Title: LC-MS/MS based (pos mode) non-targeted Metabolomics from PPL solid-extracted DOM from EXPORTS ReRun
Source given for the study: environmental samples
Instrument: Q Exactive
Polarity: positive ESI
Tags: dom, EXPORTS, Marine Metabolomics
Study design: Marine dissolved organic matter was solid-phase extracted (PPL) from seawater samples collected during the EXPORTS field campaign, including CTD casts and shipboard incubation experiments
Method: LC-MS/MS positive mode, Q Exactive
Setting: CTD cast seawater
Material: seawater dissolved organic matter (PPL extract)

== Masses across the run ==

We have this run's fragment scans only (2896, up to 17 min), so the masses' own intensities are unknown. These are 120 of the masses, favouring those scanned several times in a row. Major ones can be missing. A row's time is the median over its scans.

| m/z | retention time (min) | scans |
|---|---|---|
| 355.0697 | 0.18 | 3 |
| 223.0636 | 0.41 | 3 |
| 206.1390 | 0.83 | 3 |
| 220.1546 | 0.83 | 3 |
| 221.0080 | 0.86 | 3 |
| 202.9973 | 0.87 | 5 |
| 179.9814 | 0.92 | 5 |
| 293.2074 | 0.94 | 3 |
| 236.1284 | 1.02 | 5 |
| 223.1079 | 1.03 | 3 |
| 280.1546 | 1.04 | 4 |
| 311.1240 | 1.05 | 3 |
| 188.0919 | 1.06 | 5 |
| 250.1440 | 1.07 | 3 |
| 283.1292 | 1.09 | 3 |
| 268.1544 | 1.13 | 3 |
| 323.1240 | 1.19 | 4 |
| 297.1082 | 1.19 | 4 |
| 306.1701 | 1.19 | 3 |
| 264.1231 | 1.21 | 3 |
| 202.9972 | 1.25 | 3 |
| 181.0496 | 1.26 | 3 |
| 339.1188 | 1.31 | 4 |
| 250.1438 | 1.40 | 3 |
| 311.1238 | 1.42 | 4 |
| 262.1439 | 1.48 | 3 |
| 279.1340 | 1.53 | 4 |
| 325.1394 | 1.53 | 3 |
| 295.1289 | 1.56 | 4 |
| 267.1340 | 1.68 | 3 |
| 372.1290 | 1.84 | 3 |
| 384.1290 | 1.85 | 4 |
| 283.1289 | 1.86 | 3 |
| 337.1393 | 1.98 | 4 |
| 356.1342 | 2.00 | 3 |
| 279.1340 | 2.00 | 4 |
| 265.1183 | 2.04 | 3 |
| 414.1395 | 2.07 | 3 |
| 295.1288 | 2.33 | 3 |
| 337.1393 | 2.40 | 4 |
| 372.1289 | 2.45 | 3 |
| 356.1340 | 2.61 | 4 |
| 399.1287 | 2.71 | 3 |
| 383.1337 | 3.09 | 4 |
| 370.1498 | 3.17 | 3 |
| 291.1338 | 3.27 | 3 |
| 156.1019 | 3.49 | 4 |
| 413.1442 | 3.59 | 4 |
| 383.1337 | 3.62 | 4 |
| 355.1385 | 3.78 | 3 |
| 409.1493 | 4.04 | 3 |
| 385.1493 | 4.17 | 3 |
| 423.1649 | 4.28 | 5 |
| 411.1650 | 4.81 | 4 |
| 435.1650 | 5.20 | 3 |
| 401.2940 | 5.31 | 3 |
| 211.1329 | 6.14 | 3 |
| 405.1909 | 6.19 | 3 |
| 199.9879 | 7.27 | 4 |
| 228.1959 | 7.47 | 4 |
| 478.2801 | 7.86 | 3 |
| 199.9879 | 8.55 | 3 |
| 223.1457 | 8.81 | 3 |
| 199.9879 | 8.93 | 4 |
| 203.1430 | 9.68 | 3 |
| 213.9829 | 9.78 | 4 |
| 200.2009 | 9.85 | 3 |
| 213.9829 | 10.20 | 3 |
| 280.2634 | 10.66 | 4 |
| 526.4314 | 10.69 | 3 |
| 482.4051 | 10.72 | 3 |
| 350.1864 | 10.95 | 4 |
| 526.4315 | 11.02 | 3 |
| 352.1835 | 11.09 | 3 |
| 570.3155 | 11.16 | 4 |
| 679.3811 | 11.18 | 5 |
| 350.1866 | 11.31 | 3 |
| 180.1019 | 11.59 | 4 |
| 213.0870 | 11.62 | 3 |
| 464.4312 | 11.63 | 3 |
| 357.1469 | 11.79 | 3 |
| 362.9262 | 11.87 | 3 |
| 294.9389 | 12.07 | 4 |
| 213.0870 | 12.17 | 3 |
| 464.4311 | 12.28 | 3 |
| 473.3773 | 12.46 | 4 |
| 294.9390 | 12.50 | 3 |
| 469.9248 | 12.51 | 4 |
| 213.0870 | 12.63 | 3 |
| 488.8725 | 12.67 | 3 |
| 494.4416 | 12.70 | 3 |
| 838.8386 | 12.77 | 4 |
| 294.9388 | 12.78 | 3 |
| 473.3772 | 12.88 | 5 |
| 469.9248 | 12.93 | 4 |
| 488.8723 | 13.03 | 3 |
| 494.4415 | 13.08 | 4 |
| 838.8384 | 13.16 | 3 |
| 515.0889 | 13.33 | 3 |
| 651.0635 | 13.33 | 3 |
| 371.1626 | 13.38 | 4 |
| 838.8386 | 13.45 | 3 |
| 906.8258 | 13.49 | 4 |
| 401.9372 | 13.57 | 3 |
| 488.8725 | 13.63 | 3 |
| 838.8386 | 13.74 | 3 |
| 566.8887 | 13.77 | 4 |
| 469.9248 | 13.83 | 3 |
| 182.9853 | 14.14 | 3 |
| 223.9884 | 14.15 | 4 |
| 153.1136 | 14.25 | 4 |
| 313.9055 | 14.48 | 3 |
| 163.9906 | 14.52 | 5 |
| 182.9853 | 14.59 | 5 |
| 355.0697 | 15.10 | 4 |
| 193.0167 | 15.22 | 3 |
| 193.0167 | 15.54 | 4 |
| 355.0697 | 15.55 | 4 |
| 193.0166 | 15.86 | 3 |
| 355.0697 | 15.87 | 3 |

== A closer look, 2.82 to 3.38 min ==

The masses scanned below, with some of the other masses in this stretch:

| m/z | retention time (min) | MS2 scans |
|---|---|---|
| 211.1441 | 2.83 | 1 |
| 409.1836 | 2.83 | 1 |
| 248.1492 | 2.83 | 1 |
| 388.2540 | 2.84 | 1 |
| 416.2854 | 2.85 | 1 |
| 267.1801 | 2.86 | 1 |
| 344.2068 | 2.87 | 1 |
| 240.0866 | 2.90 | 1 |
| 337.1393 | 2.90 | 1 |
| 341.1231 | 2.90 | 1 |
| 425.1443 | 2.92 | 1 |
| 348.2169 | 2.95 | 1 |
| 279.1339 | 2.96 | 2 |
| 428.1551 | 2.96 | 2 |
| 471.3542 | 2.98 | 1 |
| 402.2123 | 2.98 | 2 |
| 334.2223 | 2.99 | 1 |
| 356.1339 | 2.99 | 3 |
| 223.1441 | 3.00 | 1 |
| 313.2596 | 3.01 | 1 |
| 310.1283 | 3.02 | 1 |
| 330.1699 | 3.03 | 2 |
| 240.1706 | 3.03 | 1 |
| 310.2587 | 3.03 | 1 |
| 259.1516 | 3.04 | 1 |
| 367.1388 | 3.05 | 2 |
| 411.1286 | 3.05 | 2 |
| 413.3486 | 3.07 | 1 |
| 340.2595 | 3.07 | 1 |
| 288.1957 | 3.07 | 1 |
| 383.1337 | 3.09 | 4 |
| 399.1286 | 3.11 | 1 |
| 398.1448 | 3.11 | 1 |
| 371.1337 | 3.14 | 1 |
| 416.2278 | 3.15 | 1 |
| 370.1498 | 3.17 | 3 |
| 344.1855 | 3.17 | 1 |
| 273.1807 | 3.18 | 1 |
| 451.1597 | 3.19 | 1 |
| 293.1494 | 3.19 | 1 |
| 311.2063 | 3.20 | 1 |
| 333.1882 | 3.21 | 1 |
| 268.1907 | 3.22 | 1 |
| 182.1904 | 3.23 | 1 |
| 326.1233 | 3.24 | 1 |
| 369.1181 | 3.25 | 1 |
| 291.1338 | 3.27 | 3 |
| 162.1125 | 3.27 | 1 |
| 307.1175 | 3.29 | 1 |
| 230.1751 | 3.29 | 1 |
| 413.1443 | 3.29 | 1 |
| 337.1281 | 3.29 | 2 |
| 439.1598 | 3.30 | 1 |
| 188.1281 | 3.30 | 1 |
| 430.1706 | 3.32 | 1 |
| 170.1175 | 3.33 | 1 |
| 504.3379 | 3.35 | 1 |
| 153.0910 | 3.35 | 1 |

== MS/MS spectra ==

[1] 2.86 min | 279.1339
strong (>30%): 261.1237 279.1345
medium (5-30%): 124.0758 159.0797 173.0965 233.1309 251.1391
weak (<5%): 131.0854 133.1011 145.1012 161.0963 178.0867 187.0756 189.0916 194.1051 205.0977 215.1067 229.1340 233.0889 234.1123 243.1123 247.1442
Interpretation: Composition C14H19N2O4+; not identified further.
Assigned peaks:
124.0758 = C7H10NO+
131.0854 = C10H11+
133.1011 = C10H13+
145.1012 = C11H13+
161.0963 = C11H13O+
173.0965 = C12H13O+
178.0867 = C10H12NO2+
187.0756 = C12H11O2+ (loss of C2H8N2O2)
189.0916 = C12H13O2+ (loss of C2H6N2O2)
205.0977 = C11H13N2O2+ (loss of C3H6O2)
234.1123 = C13H16NO3+ (loss of CH3NO)
251.1391 = C13H19N2O3+ (loss of CO)
261.1237 = C14H17N2O3+ (loss of H2O)
279.1345 = C14H19N2O4+ precursor

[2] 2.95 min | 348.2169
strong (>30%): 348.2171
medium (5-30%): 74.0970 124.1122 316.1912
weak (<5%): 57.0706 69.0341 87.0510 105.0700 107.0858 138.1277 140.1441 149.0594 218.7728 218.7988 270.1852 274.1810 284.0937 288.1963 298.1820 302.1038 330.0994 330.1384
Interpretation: Composition C20H30NO4+; not identified further.
Assigned peaks:
57.0706 = C4H9+
69.0341 = C4H5O+
74.0970 = C4H12N+
105.0700 = C8H9+
107.0858 = C8H11+
124.1122 = C8H14N+
138.1277 = C9H16N+
140.1441 = C9H18N+
270.1852 = C18H24NO+ (loss of C2H6O3)
274.1810 = C17H24NO2+ (loss of C3H6O2)
288.1963 = C18H26NO2+ (loss of C2H4O2)
298.1820 = C19H24NO2+
316.1912 = C19H26NO3+ (loss of CH4O)
348.2171 = C20H30NO4+ precursor

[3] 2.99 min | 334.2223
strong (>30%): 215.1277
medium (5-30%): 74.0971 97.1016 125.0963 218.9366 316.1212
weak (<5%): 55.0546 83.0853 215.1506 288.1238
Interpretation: Fragments with one fitting formula: 125.0963 C8H13O+, 97.1016 C7H13+, 74.0971 C4H12N+. Formula candidates: C16H32NO6+, score 0.12.

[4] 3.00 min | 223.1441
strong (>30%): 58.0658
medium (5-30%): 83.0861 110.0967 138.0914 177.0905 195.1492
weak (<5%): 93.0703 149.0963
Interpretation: Composition C12H19N2O2+; not identified further.
Assigned peaks:
58.0658 = C3H8N+
83.0861 = C6H11+
110.0967 = C7H12N+
138.0914 = C8H12NO+ (loss of C4H7NO)
149.0963 = C10H13O+ (loss of C2H6N2O)
177.0905 = C11H13O2+ (loss of CH6N2)
195.1492 = C11H19N2O+ (loss of CO)

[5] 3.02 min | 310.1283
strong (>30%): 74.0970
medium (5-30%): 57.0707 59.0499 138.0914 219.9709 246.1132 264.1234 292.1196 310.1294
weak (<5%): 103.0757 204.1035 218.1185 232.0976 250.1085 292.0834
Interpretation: C15H20NO6+; most likely C15H19NO6 as [M+H]+. No structure assigned.
Assigned peaks:
57.0707 = C4H9+
59.0499 = C3H7O+
74.0970 = C4H12N+
138.0914 = C8H12NO+
246.1132 = C14H16NO3+ (loss of CH2O2 + H2O)
264.1234 = C14H18NO4+ (loss of CH2O2)
292.1196 = C15H18NO5+ (loss of H2O)
310.1294 = C15H20NO6+ precursor

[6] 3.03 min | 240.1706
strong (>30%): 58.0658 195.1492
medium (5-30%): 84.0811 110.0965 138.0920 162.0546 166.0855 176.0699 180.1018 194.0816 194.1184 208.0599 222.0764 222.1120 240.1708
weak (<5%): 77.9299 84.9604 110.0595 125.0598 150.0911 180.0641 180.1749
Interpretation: Composition C12H22N3O2+; not identified further.
Assigned peaks:
58.0658 = C3H8N+
84.0811 = C5H10N+
110.0965 = C7H12N+
138.0920 = C8H12NO+
180.1018 = C10H14NO2+ (loss of C2H8N2)
194.1184 = C11H16NO2+ (loss of CH6N2)
195.1492 = C11H19N2O+ (loss of CH3NO)
240.1708 = C12H22N3O2+ precursor

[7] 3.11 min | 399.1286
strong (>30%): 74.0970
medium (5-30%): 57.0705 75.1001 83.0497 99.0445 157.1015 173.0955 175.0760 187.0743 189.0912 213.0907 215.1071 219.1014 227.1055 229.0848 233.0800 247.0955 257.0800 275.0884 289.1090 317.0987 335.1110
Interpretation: Composition C18H23O10+; not identified further. A better scan would help confirm this. Some main peaks are unassigned, so the spectrum may be mixed.

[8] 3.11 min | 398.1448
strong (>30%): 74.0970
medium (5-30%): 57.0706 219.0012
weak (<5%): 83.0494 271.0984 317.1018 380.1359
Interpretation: Tentative composition C18H24NO9+. A better scan would help confirm this.
Assigned peaks:
57.0706 = C4H9+
380.1359 = C18H22NO8+ (loss of H2O)

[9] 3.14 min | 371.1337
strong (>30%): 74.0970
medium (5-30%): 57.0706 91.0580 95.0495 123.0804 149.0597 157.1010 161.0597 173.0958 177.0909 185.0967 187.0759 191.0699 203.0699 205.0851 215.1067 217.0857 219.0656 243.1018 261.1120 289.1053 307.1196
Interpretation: C17H23O9+; most likely C17H22O9 as [M+H]+. No structure assigned.
Assigned peaks:
57.0706 = C4H9+
95.0495 = C6H7O+
123.0804 = C8H11O+
149.0597 = C9H9O2+
157.1010 = C12H13+
161.0597 = C10H9O2+
173.0958 = C12H13O+
177.0909 = C11H13O2+
185.0967 = C13H13O+
187.0759 = C12H11O2+
191.0699 = C11H11O3+
203.0699 = C12H11O3+
215.1067 = C14H15O2+
217.0857 = C13H13O3+
219.0656 = C12H11O4+
243.1018 = C15H15O3+
261.1120 = C15H17O4+

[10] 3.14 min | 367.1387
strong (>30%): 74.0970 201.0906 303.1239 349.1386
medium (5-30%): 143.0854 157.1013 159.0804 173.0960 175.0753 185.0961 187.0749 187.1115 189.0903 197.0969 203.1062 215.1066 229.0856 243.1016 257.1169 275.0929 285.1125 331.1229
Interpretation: C18H23O8+; most likely C18H22O8 as [M+H]+. No structure assigned.
Assigned peaks:
143.0854 = C11H11+
157.1013 = C12H13+
159.0804 = C11H11O+
173.0960 = C12H13O+
175.0753 = C11H11O2+
185.0961 = C13H13O+
187.0749 = C12H11O2+
187.1115 = C13H15O+
197.0969 = C14H13O+
201.0906 = C13H13O2+
215.1066 = C14H15O2+
229.0856 = C14H13O3+
243.1016 = C15H15O3+
275.0929 = C15H15O5+ (loss of C3H8O3)
285.1125 = C17H17O4+
303.1239 = C17H19O5+ (loss of CH2O2 + H2O)

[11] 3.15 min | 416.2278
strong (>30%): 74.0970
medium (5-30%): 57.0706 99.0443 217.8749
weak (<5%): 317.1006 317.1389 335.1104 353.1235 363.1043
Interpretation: Fragments with one fitting formula: 99.0443 C5H7O2+, 74.0970 C4H12N+. Formula candidates: C20H34NO8+, score 0.20.

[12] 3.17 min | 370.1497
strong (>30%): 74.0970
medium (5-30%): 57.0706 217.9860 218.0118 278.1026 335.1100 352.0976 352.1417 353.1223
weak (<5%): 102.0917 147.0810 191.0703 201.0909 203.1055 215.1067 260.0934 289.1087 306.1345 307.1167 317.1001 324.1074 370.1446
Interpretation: Tentative composition C17H24NO8+.
Assigned peaks:
57.0706 = C4H9+
74.0970 = C4H12N+
215.1067 = C14H15O2+
260.0934 = C14H14NO4+
278.1026 = C14H16NO5+ (loss of C3H8O3)
289.1087 = C16H17O5+
306.1345 = C16H20NO5+ (loss of CH2O2 + H2O)

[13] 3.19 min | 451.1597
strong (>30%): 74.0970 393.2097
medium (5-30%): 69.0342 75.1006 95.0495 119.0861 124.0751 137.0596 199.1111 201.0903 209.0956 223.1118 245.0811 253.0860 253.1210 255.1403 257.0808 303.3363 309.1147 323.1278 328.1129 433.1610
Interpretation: Fragments with one fitting formula: 119.0861 C9H11+, 95.0495 C6H7O+, 74.0970 C4H12N+.

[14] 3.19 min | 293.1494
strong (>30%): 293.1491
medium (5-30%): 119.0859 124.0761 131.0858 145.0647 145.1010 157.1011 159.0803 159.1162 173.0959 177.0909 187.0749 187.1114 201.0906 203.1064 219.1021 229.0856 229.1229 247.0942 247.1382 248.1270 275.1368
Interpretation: Tentative composition C15H21N2O4+. A better scan would help confirm this.
Assigned peaks:
119.0859 = C9H11+
124.0761 = C7H10NO+
131.0858 = C10H11+
145.0647 = C10H9O+
145.1010 = C11H13+
157.1011 = C12H13+
159.0803 = C11H11O+
173.0959 = C12H13O+
177.0909 = C11H13O2+
187.1114 = C13H15O+
203.1064 = C13H15O2+ (loss of C2H6N2O2)
219.1021 = C13H15O3+ (loss of C2H6N2O)
293.1491 = C15H21N2O4+ precursor

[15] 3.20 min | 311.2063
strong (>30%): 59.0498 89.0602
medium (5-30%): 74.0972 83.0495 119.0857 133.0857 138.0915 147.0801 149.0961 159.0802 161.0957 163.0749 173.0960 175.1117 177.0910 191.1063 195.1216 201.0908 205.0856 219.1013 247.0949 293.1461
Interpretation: Tentative composition C14H31O7+.
Assigned peaks:
59.0498 = C3H7O+
83.0495 = C5H7O+
89.0602 = C4H9O2+
119.0857 = C9H11+
133.0857 = C6H13O3+
147.0801 = C10H11O+
149.0961 = C10H13O+
159.0802 = C11H11O+
161.0957 = C11H13O+
163.0749 = C10H11O2+
Chance of each structure for C14H30O7 [M+H]+:
COCCOCCOCCOCCOCCOCCOC (0.05)
CC(CO)OCC(C)OCCOCCOCCOCCO (in silico) (0.03)
CC(O)COC(C)COCCOCCOCCOCCO (in silico) (0.03)
not listed (0.89)

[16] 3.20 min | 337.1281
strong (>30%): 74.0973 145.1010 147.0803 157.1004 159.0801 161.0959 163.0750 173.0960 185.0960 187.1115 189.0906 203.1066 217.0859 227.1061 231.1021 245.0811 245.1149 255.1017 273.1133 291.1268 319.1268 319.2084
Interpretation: C17H21O7+; most likely C17H20O7 as [M+H]+. No structure assigned.
Assigned peaks:
145.1010 = C11H13+
147.0803 = C10H11O+
159.0801 = C11H11O+
161.0959 = C11H13O+
163.0750 = C10H11O2+
173.0960 = C12H13O+
185.0960 = C13H13O+
187.1115 = C13H15O+
189.0906 = C12H13O2+
203.1066 = C13H15O2+
217.0859 = C13H13O3+
231.1021 = C14H15O3+
245.0811 = C14H13O4+ (loss of C3H8O3)
255.1017 = C16H15O3+
273.1133 = C16H17O4+ (loss of CH2O2 + H2O)

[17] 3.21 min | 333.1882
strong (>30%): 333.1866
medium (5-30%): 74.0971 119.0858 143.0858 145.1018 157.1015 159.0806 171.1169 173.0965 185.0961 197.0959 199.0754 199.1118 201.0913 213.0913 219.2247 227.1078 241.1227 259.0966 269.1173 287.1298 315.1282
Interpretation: Probably not a sample metabolite as such: calcium adduct ion, CaC14H33N2O2S+.

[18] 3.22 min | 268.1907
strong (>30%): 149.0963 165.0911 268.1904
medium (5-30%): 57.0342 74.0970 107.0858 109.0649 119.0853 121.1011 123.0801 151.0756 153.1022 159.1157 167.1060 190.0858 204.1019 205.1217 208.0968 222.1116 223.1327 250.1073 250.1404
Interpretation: C15H26NO3+; most likely C15H22O3 as [M+NH4]+. No structure assigned.
Assigned peaks:
57.0342 = C3H5O+
107.0858 = C8H11+
109.0649 = C7H9O+
119.0853 = C9H11+
121.1011 = C9H13+
123.0801 = C8H11O+
149.0963 = C10H13O+
151.0756 = C9H11O2+
165.0911 = C10H13O2+
223.1327 = C13H19O3+ (loss of C2H7N)
268.1904 = C15H26NO3+ precursor

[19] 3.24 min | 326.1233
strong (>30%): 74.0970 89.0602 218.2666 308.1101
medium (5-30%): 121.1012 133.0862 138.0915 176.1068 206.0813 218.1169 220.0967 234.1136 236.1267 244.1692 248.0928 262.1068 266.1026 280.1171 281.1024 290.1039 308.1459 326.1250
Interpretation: C15H20NO7+; most likely C15H19NO7 as [M+H]+. No structure assigned.
Assigned peaks:
74.0970 = C4H12N+
89.0602 = C4H9O2+
121.1012 = C9H13+
133.0862 = C6H13O3+
138.0915 = C8H12NO+
176.1068 = C11H14NO+
206.0813 = C11H12NO3+
220.0967 = C12H14NO3+
234.1136 = C13H16NO3+ (loss of C2H4O4)
248.0928 = C13H14NO4+ (loss of C2H6O3)
266.1026 = C13H16NO5+ (loss of C2H4O2)
281.1024 = C14H17O6+ (loss of CH3NO)
290.1039 = C15H16NO5+ (loss of 2 H2O)
326.1250 = C15H20NO7+ precursor

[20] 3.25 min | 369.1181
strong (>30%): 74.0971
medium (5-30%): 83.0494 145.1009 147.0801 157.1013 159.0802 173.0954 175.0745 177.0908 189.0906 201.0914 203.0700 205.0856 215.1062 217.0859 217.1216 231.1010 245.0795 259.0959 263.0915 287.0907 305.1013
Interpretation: Tentative composition C17H21O9+. A better scan would help confirm this.

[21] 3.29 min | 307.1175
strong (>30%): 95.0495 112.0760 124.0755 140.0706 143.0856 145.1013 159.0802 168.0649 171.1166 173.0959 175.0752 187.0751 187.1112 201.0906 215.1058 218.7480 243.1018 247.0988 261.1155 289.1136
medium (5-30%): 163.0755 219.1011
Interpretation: Precursor loses CH2O2 + H2O to 243.1018, C5H8O4 to 175.0752. Fragments with one fitting formula: 145.1013 C11H13+, 143.0856 C11H11+, 140.0706 C7H10NO2+, 112.0760 C6H10NO+, 95.0495 C6H7O+.

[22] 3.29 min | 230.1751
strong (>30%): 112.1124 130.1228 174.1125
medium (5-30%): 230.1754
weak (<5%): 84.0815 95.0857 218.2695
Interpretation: [M+H]+ of C12H23NO3, probably Icaridin, CCC(C)OC(=O)N1CCCCC1CCO.
Assigned peaks:
112.1124 = C7H14N+
130.1228 = C7H16NO+
174.1125 = C8H16NO3+ (loss of C4H8)
230.1754 = C12H24NO3+ precursor
Chance of each structure for C12H23NO3 [M+H]+:
Icaridin, CCC(C)OC(=O)N1CCCCC1CCO (0.81)
not listed (0.19)

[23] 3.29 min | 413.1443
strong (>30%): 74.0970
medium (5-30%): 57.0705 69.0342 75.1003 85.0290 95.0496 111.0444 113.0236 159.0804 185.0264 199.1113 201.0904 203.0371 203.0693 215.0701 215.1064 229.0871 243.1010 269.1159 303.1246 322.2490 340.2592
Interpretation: C19H25O10+; most likely C19H24O10 as [M+H]+. No structure assigned. Some main peaks are unassigned, so the spectrum may be mixed.

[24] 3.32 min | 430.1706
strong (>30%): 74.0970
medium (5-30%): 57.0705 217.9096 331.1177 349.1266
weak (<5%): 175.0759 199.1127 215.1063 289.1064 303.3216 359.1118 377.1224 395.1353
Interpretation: Elutes with scan 23, and the two masses fit one molecule, C19H24O10, as [M+H]+ there and [M+NH4]+ here. That would make the ion C19H28NO10+.
Assigned peaks:
57.0705 = C4H9+
331.1177 = C18H19O6+

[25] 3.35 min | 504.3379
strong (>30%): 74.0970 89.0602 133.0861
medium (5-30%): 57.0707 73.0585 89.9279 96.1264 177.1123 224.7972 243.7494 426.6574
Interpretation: Tentative composition C22H50NO11+. This spectrum alone may not be enough to confirm it.
Assigned peaks:
57.0707 = C4H9+
89.0602 = C4H9O2+
133.0861 = C6H13O3+
177.1123 = C8H17O4+

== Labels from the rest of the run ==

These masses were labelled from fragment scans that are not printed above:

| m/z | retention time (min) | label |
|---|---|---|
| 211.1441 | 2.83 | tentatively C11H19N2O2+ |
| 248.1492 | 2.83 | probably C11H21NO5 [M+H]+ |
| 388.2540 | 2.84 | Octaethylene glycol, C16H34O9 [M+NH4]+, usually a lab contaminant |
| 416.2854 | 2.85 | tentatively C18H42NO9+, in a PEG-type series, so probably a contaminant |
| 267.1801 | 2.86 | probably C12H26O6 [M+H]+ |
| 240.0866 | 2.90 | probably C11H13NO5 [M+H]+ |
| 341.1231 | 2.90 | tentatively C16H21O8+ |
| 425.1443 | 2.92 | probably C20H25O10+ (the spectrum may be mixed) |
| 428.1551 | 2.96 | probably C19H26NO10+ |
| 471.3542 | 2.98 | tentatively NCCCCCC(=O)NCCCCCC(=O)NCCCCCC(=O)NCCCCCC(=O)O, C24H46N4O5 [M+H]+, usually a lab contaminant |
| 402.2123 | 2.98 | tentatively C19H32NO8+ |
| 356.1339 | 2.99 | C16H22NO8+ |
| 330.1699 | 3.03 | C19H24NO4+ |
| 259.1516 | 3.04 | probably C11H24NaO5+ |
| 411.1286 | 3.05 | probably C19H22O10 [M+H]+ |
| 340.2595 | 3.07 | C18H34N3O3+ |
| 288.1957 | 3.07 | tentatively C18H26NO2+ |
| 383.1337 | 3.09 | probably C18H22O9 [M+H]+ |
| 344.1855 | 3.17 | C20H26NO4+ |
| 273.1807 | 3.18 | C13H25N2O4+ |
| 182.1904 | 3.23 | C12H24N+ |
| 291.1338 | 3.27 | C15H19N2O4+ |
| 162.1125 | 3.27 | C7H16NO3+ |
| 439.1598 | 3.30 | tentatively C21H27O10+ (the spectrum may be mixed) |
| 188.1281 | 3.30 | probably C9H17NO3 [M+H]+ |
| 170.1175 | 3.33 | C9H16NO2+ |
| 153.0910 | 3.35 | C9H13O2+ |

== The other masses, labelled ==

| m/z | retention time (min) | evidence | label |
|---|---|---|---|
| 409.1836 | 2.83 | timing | probably [M+K]+ of the molecule that gives 388.2540 (Octaethylene glycol), usually a lab contaminant |
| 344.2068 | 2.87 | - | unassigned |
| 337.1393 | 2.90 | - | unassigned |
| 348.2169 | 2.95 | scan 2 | C20H30NO4+ |
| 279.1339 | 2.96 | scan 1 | C14H19N2O4+ |
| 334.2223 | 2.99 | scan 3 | unassigned |
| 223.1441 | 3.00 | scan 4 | C12H19N2O2+ |
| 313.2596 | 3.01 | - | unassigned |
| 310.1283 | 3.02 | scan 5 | probably C15H19NO6 [M+H]+ |
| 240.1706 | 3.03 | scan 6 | C12H22N3O2+ |
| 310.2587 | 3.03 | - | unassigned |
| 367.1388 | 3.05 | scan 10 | probably C18H22O8 [M+H]+ |
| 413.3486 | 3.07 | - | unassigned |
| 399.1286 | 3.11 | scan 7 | probably C18H23O10+ (the spectrum may be mixed) |
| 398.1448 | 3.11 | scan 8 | tentatively C18H24NO9+ |
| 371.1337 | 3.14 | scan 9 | probably C17H22O9 [M+H]+ |
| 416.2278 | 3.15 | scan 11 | unassigned |
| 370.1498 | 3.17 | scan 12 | tentatively C17H24NO8+ |
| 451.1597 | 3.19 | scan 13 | unassigned |
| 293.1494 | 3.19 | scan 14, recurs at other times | tentatively C15H21N2O4+ (perhaps background, or a peak's tail) |
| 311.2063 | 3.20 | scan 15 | tentatively C14H31O7+ |
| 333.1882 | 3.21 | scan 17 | probably a calcium adduct ion |
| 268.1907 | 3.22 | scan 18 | probably C15H22O3 [M+NH4]+ |
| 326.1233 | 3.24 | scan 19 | probably C15H19NO7 [M+H]+ |
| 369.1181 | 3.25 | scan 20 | tentatively C17H21O9+ |
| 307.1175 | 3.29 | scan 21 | unassigned |
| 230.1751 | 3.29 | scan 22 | likely Icaridin, C12H23NO3 [M+H]+ |
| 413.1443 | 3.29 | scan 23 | probably C19H24O10 [M+H]+ (the spectrum may be mixed) |
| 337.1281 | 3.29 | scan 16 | probably C17H20O7 [M+H]+ |
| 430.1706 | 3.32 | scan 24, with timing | probably [M+NH4]+ of the molecule that gives 413.1443 (C19H24O10) |
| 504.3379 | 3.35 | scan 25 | tentatively C22H50NO11+, in a PEG-type series, so probably a contaminant |

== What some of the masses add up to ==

- At 2.84 min, 2 masses probably come from one molecule, Octaethylene glycol (C16H34O9), usually a lab contaminant: 388.2540 [M+NH4]+ and 409.1836 [M+K]+.
- At 3.29 min, 2 masses probably come from one molecule, C19H24O10: 413.1443 [M+H]+ and 430.1706 [M+NH4]+.